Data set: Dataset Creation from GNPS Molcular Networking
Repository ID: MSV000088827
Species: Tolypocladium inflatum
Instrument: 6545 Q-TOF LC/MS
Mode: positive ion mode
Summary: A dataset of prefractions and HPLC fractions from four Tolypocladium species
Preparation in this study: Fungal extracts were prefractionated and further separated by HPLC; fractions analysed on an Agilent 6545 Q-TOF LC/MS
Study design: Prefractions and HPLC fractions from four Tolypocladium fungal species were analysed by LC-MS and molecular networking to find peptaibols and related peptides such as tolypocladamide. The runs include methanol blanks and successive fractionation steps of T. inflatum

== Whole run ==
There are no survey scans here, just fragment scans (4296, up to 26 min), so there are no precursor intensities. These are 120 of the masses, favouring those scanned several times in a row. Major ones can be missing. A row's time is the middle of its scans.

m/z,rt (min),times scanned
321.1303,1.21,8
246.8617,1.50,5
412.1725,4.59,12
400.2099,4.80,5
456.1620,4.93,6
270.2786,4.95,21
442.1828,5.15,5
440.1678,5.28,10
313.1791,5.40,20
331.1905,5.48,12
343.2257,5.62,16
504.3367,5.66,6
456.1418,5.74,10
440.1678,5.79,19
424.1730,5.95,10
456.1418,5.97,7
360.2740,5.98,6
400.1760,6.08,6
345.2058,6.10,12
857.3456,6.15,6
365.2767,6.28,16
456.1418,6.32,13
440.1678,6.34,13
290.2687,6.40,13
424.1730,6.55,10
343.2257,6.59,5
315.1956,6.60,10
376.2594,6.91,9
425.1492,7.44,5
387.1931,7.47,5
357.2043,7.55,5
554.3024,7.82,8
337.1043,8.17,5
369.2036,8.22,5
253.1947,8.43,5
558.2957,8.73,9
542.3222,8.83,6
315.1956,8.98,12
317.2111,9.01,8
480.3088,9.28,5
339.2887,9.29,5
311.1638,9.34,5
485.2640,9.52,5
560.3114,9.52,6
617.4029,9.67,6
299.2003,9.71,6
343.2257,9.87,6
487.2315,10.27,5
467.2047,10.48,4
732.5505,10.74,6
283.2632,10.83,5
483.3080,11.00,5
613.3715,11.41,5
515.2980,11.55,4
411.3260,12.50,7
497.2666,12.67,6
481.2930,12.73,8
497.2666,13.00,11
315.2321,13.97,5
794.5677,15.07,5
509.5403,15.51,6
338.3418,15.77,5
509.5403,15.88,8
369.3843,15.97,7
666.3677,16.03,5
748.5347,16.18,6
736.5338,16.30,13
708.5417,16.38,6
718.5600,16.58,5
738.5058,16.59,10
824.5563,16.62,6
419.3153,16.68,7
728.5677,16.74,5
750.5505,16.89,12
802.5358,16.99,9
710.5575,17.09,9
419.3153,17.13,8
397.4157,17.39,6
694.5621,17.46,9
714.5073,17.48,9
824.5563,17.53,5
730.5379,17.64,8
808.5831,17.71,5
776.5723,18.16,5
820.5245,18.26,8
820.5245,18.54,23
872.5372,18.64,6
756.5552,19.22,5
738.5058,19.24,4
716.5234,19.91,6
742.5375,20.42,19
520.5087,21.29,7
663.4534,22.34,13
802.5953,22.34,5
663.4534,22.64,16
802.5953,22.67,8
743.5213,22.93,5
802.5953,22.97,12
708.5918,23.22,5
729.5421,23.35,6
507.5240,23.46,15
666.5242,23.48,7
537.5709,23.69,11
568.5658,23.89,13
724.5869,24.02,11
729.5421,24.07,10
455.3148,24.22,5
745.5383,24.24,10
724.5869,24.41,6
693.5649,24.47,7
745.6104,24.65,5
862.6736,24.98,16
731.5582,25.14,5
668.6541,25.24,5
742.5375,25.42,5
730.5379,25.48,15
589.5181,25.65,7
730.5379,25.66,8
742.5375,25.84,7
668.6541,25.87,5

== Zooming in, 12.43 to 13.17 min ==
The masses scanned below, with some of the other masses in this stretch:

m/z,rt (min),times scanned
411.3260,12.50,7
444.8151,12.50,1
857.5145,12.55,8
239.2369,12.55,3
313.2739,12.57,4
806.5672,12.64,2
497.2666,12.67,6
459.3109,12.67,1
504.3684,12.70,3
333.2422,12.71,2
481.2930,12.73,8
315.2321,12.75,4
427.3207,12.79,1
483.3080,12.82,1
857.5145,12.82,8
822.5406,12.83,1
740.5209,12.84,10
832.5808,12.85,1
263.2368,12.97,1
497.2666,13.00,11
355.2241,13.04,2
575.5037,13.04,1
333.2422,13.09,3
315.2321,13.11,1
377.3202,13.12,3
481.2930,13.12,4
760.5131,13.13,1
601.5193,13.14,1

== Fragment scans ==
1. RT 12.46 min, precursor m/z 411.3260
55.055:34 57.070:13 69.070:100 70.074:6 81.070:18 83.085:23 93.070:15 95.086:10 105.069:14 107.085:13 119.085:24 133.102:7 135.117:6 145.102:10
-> Ion formula C28H43O2+; adduct and structure open. Class: Steroids and steroid derivatives.
Peak assignments:
- 55.055 C4H7+
- 57.070 C4H9+
- 69.070 C5H9+
- 81.070 C6H9+
- 83.085 C6H11+
- 93.070 C7H9+
- 95.086 C7H11+
- 105.069 C8H9+
- 107.085 C8H11+
- 119.085 C9H11+
- 133.102 C10H13+
- 135.117 C10H15+
- 145.102 C11H13+
Structure candidates for C28H42O2 [M+H]+, most likely first:
- CC(C)C(C)C=CC(C)C1CCC2C3=CC(=O)C4(O)CC=CCC4(C)C3CCC21C, p=0.11
- cyathisterone, CC(C)C(C)C=CC(C)C1CCC2C3=CC(=O)C4CC(=O)CCC4(C)C3CCC21C, p=0.07
- other, p=0.82

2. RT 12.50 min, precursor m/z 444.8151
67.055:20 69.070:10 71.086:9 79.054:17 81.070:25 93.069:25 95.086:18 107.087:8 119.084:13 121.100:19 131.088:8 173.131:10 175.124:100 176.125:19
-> Fragments with one fitting formula: 93.069 C7H9+, 81.070 C6H9+, 79.054 C6H7+, 69.070 C5H9+, 67.055 C5H7+.

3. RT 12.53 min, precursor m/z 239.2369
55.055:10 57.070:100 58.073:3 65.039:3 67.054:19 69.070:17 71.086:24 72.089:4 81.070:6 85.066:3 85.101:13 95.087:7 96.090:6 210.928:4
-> Ion formula C16H31O+; adduct and structure open. Class: Fatty Acyls.
Peak assignments:
- 55.055 C4H7+
- 57.070 C4H9+
- 67.054 C5H7+
- 69.070 C5H9+
- 71.086 C5H11+
- 81.070 C6H9+
- 85.101 C6H13+

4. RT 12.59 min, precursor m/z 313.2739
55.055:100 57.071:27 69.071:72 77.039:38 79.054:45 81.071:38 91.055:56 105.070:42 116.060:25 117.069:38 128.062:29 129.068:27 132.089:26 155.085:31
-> Tentative composition C19H37O3+.
Peak assignments:
- 55.055 C4H7+
- 69.071 C5H9+
- 77.039 C6H5+
- 79.054 C6H7+
- 81.071 C6H9+
- 91.055 C7H7+
- 105.070 C8H9+
- 117.069 C9H9+

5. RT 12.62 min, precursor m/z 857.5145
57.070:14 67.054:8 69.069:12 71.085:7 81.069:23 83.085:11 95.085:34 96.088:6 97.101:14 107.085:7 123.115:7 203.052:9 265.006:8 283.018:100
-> Likely formula C43H79O13P ([M+Na]+, ion C43H79NaO13P+). Class: Glycerophospholipids.
Peak assignments:
- 57.070 C4H9+
- 67.054 C5H7+
- 69.069 C5H9+
- 71.085 C5H11+
- 83.085 C6H11+
- 95.085 C7H11+
- 97.101 C7H13+
- 107.085 C8H11+
- 203.052 C6H12NaO6+
- 283.018 C6H13NaO9P+

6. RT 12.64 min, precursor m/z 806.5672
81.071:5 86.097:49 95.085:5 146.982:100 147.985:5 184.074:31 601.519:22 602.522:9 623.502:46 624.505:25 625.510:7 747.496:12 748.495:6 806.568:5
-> Likely formula C44H82NO8P ([M+Na]+, ion C44H82NNaO8P+). Class: Glycerophospholipids.
Peak assignments:
- 81.071 C6H9+
- 86.097 C5H12N+
- 95.085 C7H11+
- 146.982 C2H5NaO4P+
- 601.519 C39H69O4+
- 806.568 C44H82NNaO8P+ (precursor)

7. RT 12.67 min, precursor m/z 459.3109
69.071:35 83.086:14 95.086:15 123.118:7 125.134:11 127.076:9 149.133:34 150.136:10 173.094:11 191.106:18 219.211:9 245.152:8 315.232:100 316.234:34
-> Likely formula C28H42O5 ([M+H]+, ion C28H43O5+). Class: Prenol lipids.
Peak assignments:
- 69.071 C5H9+
- 83.086 C6H11+
- 95.086 C7H11+
- 127.076 C7H11O2+
- 149.133 C11H17+
- 191.106 C12H15O2+
- 219.211 C16H27+
- 315.232 C21H31O2+
Structure candidates for C28H42O5 [M+H]+, most likely first:
- Chaxine B, CC(C)C(C)C=CC(C)C1CCC2C(=CC(=O)OC3(C)CCC(O)CC3=O)C(=O)CCC21C, p=0.41
- CC(C)C(C)C=CC(C)C1CCC2C(=CC(=O)OC3CCC(C)(O)C(=O)C3)C(=O)CCC21C, p=0.16
- other, p=0.43

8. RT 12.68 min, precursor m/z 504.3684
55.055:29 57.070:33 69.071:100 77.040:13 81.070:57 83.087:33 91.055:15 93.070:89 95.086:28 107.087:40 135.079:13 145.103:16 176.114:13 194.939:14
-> Ion formula C30H50NO5+; adduct and structure open.
Peak assignments:
- 55.055 C4H7+
- 57.070 C4H9+
- 69.071 C5H9+
- 81.070 C6H9+
- 93.070 C7H9+
- 95.086 C7H11+
- 135.079 C9H11O+

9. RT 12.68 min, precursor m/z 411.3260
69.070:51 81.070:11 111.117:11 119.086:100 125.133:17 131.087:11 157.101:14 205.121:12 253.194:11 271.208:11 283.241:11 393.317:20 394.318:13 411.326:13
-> Ion formula C28H43O2+; adduct and structure open.
Peak assignments:
- 69.070 C5H9+
- 81.070 C6H9+
- 111.117 C8H15+
- 119.086 C9H11+
- 125.133 C9H17+
- 157.101 C12H13+
- 205.121 C13H17O2+
- 411.326 C28H43O2+ (precursor)
Structure candidates for C28H42O2 [M+H]+, most likely first:
- 2,6-ditert-butyl-4-(3,5-ditert-butyl-4-hydroxyphenyl)phenol, CC(C)(C)c1cc(-c2cc(C(C)(C)C)c(O)c(C(C)(C)C)c2)cc(C(C)(C)C)c1O, p=0.14
- CC(CCC(C)(OOC(C)(C)C)C(C)(C)c1ccccc1)C(C)(C)c1ccccc1, p=0.04
- other, p=0.82

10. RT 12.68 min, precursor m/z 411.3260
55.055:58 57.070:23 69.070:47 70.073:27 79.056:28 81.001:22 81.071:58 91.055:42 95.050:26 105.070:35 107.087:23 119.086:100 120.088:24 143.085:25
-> Ion formula C28H43O2+; adduct and structure open.
Peak assignments:
- 55.055 C4H7+
- 57.070 C4H9+
- 69.070 C5H9+
- 81.071 C6H9+
- 91.055 C7H7+
- 105.070 C8H9+
- 119.086 C9H11+
- 143.085 C11H11+

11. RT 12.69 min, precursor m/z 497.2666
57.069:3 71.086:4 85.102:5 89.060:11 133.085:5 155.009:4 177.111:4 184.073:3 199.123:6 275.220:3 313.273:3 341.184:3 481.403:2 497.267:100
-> Comes out with scan 7, and the two masses fit one molecule, C28H42O5, as [M+H]+ there and [M+K]+ here. That would make the ion C28H42KO5+.

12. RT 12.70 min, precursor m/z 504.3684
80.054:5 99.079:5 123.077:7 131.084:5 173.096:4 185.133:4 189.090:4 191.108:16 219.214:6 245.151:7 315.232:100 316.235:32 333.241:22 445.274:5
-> Tentative composition C30H50NO5+.
Peak assignments:
- 173.096 C12H13O+
- 315.232 C21H31O2+
- 333.241 C21H33O3+

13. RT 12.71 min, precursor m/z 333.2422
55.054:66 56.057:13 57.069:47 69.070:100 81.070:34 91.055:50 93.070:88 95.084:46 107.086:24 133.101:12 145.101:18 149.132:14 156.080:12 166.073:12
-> Ion formula C21H33O3+; adduct and structure open.
Peak assignments:
- 55.054 C4H7+
- 57.069 C4H9+
- 69.070 C5H9+
- 81.070 C6H9+
- 91.055 C7H7+
- 93.070 C7H9+
- 107.086 C8H11+
- 133.101 C10H13+
- 145.101 C11H13+
- 149.132 C11H17+

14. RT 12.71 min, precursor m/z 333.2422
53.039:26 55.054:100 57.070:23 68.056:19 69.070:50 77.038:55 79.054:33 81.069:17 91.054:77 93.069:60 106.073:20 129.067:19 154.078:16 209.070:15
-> Ion formula C21H33O3+; adduct and structure open.
Peak assignments:
- 53.039 C4H5+
- 55.054 C4H7+
- 57.070 C4H9+
- 69.070 C5H9+
- 77.038 C6H5+
- 79.054 C6H7+
- 81.069 C6H9+
- 91.054 C7H7+
- 93.069 C7H9+
- 154.078 C12H10+•

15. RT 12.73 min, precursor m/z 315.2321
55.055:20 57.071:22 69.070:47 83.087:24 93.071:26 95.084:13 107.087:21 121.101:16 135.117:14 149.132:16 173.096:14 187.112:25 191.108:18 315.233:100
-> Ion formula C21H31O2+; adduct and structure open.
Peak assignments:
- 55.055 C4H7+
- 57.071 C4H9+
- 69.070 C5H9+
- 93.071 C7H9+
- 121.101 C9H13+
- 135.117 C10H15+
- 149.132 C11H17+
- 173.096 C12H13O+
- 187.112 C13H15O+
- 315.233 C21H31O2+ (precursor)

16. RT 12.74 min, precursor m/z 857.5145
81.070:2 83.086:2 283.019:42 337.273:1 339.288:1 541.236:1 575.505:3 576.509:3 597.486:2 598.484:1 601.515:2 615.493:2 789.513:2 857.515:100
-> Likely formula C43H79O13P ([M+Na]+, ion C43H79NaO13P+). Class: Glycerophospholipids.
Peak assignments:
- 81.070 C6H9+
- 83.086 C6H11+
- 283.019 C6H13NaO9P+
- 575.505 C37H67O4+
- 601.515 C37H70NaO4+
- 857.515 C43H79NaO13P+ (precursor)

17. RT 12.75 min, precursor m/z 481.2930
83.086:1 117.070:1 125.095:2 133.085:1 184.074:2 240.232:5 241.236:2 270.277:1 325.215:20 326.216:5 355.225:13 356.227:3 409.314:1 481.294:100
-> Appears at about the same time as scan 7, and the two masses fit one molecule, C28H42O5, as [M+H]+ there and [M+Na]+ here. That would make the ion C28H42NaO5+.
Peak assignments:
- 83.086 C6H11+
- 117.070 C9H9+
- 325.215 C20H30NaO2+
- 355.225 C21H32NaO3+
- 481.294 C28H42NaO5+ (precursor)
Structure candidates for C28H42O5 [M+Na]+, most likely first:
- Chaxine B, CC(C)C(C)C=CC(C)C1CCC2C(=CC(=O)OC3(C)CCC(O)CC3=O)C(=O)CCC21C, p=0.29
- other, p=0.71

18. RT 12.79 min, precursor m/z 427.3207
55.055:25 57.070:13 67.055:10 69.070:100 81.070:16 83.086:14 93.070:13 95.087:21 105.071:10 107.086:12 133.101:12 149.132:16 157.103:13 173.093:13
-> Ion formula C28H43O3+; adduct and structure open.
Peak assignments:
- 55.055 C4H7+
- 57.070 C4H9+
- 67.055 C5H7+
- 69.070 C5H9+
- 81.070 C6H9+
- 83.086 C6H11+
- 93.070 C7H9+
- 107.086 C8H11+
- 133.101 C10H13+
- 149.132 C11H17+
Structure candidates for C28H42O3 [M+H]+, most likely first:
- CC(C)=C(C)C=CC(C)C1CCC2C1(C)CCC1C23C=CC2(CC(O)CCC12C)OO3, p=0.18
- other, p=0.82

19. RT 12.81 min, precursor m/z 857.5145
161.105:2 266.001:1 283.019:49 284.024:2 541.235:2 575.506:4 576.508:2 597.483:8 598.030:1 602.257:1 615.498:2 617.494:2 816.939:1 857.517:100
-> Likely formula C43H79O13P ([M+Na]+, ion C43H79NaO13P+). Class: Glycerophospholipids.
Peak assignments:
- 283.019 C6H13NaO9P+
- 857.517 C43H79NaO13P+ (precursor)

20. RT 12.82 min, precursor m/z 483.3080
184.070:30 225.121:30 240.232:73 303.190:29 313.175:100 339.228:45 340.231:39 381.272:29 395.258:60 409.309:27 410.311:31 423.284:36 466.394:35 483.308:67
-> Unassigned.

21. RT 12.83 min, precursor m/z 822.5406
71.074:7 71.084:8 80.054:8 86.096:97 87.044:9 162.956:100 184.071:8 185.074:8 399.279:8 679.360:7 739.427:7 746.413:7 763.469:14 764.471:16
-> Fragments with one fitting formula: 87.044 C4H7O2+, 86.096 C5H12N+.

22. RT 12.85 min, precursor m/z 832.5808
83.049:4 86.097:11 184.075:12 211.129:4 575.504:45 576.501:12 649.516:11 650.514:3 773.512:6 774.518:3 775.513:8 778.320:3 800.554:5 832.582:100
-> Probably PC 38:4, C46H84NO8P, as [M+Na]+. This ion alone may not settle the call.
Peak assignments:
- 83.049 C5H7O+
- 86.097 C5H12N+
- 184.075 C12H10NO+
- 575.504 C37H67O4+
- 773.512 C43H75NaO8P+ loss of C3H9N
- 775.513 C42H75NNaO8P+•
- 800.554 C45H80NNaO7P+ loss of CH4O
- 832.582 C46H84NNaO8P+ (precursor)

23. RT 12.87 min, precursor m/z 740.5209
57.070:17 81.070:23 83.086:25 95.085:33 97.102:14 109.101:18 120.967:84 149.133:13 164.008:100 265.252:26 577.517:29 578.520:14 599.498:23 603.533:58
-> Likely formula C39H76NO8P ([M+Na]+, ion C39H76NNaO8P+). Class: Glycerophospholipids.
Peak assignments:
- 57.070 C4H9+
- 81.070 C6H9+
- 83.086 C6H11+
- 95.085 C7H11+
- 97.102 C7H13+
- 109.101 C8H13+
- 149.133 C11H17+
- 164.008 C2H8NNaO4P+
- 265.252 C18H33O+
- 577.517 C35H70NaO4+
- 603.533 C37H72NaO4+

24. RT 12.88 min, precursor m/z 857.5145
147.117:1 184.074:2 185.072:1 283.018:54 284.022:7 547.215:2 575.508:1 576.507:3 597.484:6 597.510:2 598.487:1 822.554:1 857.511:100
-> Likely formula C43H79O13P ([M+Na]+, ion C43H79NaO13P+). Class: Glycerophospholipids.
Peak assignments:
- 283.018 C6H13NaO9P+
- 857.511 C43H79NaO13P+ (precursor)

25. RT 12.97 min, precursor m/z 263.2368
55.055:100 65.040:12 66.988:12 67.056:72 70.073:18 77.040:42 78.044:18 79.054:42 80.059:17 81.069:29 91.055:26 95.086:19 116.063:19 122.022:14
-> Ion formula C18H31O+; adduct and structure open. This scan alone may not settle the call.
Peak assignments:
- 55.055 C4H7+
- 65.040 C5H5+
- 79.054 C6H7+
- 81.069 C6H9+
- 91.055 C7H7+
- 95.086 C7H11+

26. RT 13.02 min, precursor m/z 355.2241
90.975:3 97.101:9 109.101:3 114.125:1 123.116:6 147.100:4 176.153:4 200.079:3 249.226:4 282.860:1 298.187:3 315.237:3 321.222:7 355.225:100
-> Tentative composition C21H32NaO3+. This ion alone may not settle the call.

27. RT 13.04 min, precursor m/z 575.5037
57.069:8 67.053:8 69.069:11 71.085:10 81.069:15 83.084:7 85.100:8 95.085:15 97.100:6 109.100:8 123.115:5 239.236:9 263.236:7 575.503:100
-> Tentative composition C37H67O4+. This scan alone may not settle the call.
Peak assignments:
- 57.069 C4H9+
- 67.053 C5H7+
- 69.069 C5H9+
- 71.085 C5H11+
- 85.100 C6H13+
- 95.085 C7H11+
- 109.100 C8H13+
- 575.503 C37H67O4+ (precursor)

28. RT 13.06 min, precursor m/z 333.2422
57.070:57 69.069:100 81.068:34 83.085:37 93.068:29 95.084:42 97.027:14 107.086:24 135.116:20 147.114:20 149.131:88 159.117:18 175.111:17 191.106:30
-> Tentative composition C21H33O3+.
Peak assignments:
- 57.070 C4H9+
- 69.069 C5H9+
- 83.085 C6H11+
- 107.086 C8H11+
- 149.131 C11H17+
- 159.117 C12H15+
- 175.111 C12H15O+
- 191.106 C12H15O2+

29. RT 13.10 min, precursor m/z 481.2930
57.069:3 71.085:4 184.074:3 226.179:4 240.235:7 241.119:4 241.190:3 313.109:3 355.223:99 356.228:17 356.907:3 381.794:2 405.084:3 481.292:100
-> Likely formula C28H42O5 ([M+Na]+, ion C28H42NaO5+). This scan alone may not settle the call.
Peak assignments:
- 241.119 C14H18NaO2+
- 355.223 C21H32NaO3+
- 481.292 C28H42NaO5+ (precursor)
Structure candidates for C28H42O5 [M+Na]+, most likely first:
- Chaxine B, CC(C)C(C)C=CC(C)C1CCC2C(=CC(=O)OC3(C)CCC(O)CC3=O)C(=O)CCC21C, p=0.30
- CC(C)C(C)C=CC(C)C1CCC2C(=CC(=O)OC3CCC(C)(O)C(=O)C3)C(=O)CCC21C, p=0.03
- other, p=0.67

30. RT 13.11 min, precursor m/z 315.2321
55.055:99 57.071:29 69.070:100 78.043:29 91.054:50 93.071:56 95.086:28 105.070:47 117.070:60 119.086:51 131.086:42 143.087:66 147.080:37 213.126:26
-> Likely formula C21H30O2 ([M+H]+, ion C21H31O2+).
Peak assignments:
- 55.055 C4H7+
- 57.071 C4H9+
- 69.070 C5H9+
- 91.054 C7H7+
- 95.086 C7H11+
- 105.070 C8H9+
- 117.070 C9H9+
- 119.086 C9H11+
- 131.086 C10H11+
- 147.080 C10H11O+
Structure candidates for C21H34O4 [M+H-2H2O]+, most likely first:
- 5-trans U-46619, CCCCCC(O)C=CC1C2CC(CO2)C1CC=CCCCC(=O)O, p=0.14
- CCCCCC(O)C=CC1C2CCC(O2)C1CC=CCCCC(=O)O, p=0.06
- Carboprostacyclin, CCCCCC(O)C=CC1C(O)CC2CC(=CCCCC(=O)O)CC21, p=0.05
- other, p=0.75

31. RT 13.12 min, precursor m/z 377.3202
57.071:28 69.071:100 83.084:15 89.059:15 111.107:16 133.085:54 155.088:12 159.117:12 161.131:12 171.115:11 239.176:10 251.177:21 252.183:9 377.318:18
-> Fragments with one fitting formula: 159.117 C12H15+, 89.059 C4H9O2+. Possible markers: 89.059 (polyethylene glycol unit).

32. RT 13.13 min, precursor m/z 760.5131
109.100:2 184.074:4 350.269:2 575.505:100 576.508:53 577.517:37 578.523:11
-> PS 34:2, C40H74NO10P, [M+H]+; phosphatidylserine by its class-specific fragments.
Peak assignments:
- 575.505 C37H67O4+
- 577.517 C37H69O4+

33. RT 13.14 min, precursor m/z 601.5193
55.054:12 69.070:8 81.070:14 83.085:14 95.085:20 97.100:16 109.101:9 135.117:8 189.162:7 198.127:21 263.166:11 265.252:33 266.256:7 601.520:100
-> Tentative composition C39H69O4+.
Peak assignments:
- 55.054 C4H7+
- 69.070 C5H9+
- 81.070 C6H9+
- 83.085 C6H11+
- 95.085 C7H11+
- 97.100 C7H13+
- 109.101 C8H13+
- 135.117 C10H15+
- 265.252 C18H33O+
- 601.520 C39H69O4+ (precursor)

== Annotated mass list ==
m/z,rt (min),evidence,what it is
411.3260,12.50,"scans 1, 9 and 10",C28H43O2+
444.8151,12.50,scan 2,not assigned
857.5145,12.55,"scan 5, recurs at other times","probably C43H79O13P [M+Na]+ (perhaps background, or a peak's tail)"
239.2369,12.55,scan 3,C16H31O+
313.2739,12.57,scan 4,tentatively C19H37O3+
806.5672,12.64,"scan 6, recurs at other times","probably C44H82NO8P [M+Na]+ (perhaps background, or a peak's tail)"
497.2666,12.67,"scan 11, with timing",probably [M+K]+ of the molecule that gives 459.3109 (C28H42O5)
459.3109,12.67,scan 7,probably C28H42O5 [M+H]+
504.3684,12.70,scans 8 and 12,C30H50NO5+
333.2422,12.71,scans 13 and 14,C21H33O3+
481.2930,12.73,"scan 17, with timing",probably [M+Na]+ of the molecule that gives 459.3109 (C28H42O5)
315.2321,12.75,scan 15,C21H31O2+
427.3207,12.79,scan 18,C28H43O3+
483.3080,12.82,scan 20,not assigned
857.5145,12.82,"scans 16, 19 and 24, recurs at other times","probably C43H79O13P [M+Na]+ (perhaps background, or a peak's tail)"
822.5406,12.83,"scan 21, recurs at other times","not assigned (perhaps background, or a peak's tail)"
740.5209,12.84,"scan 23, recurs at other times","probably C39H76NO8P [M+Na]+ (perhaps background, or a peak's tail)"
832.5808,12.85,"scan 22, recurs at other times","likely PC 38:4, C46H84NO8P [M+Na]+ (perhaps background, or a peak's tail)"
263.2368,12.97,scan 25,probably C18H31O+
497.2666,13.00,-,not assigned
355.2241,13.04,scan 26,tentatively C21H32NaO3+
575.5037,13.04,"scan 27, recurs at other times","tentatively C37H67O4+ (perhaps background, or a peak's tail)"
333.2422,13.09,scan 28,tentatively C21H33O3+
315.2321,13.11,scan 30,probably C21H30O2 [M+H]+
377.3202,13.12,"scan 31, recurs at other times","not assigned (perhaps background, or a peak's tail)"
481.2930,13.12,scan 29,probably C28H42O5 [M+Na]+
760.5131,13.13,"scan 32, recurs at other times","PS 34:2, C40H74NO10P [M+H]+ (perhaps background, or a peak's tail)"
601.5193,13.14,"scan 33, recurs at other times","tentatively C39H69O4+ (perhaps background, or a peak's tail)"

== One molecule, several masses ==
- At 12.67 min, 3 masses probably come from one molecule, C28H42O5: 459.3109 [M+H]+, 481.2930 [M+Na]+ and 497.2666 [M+K]+.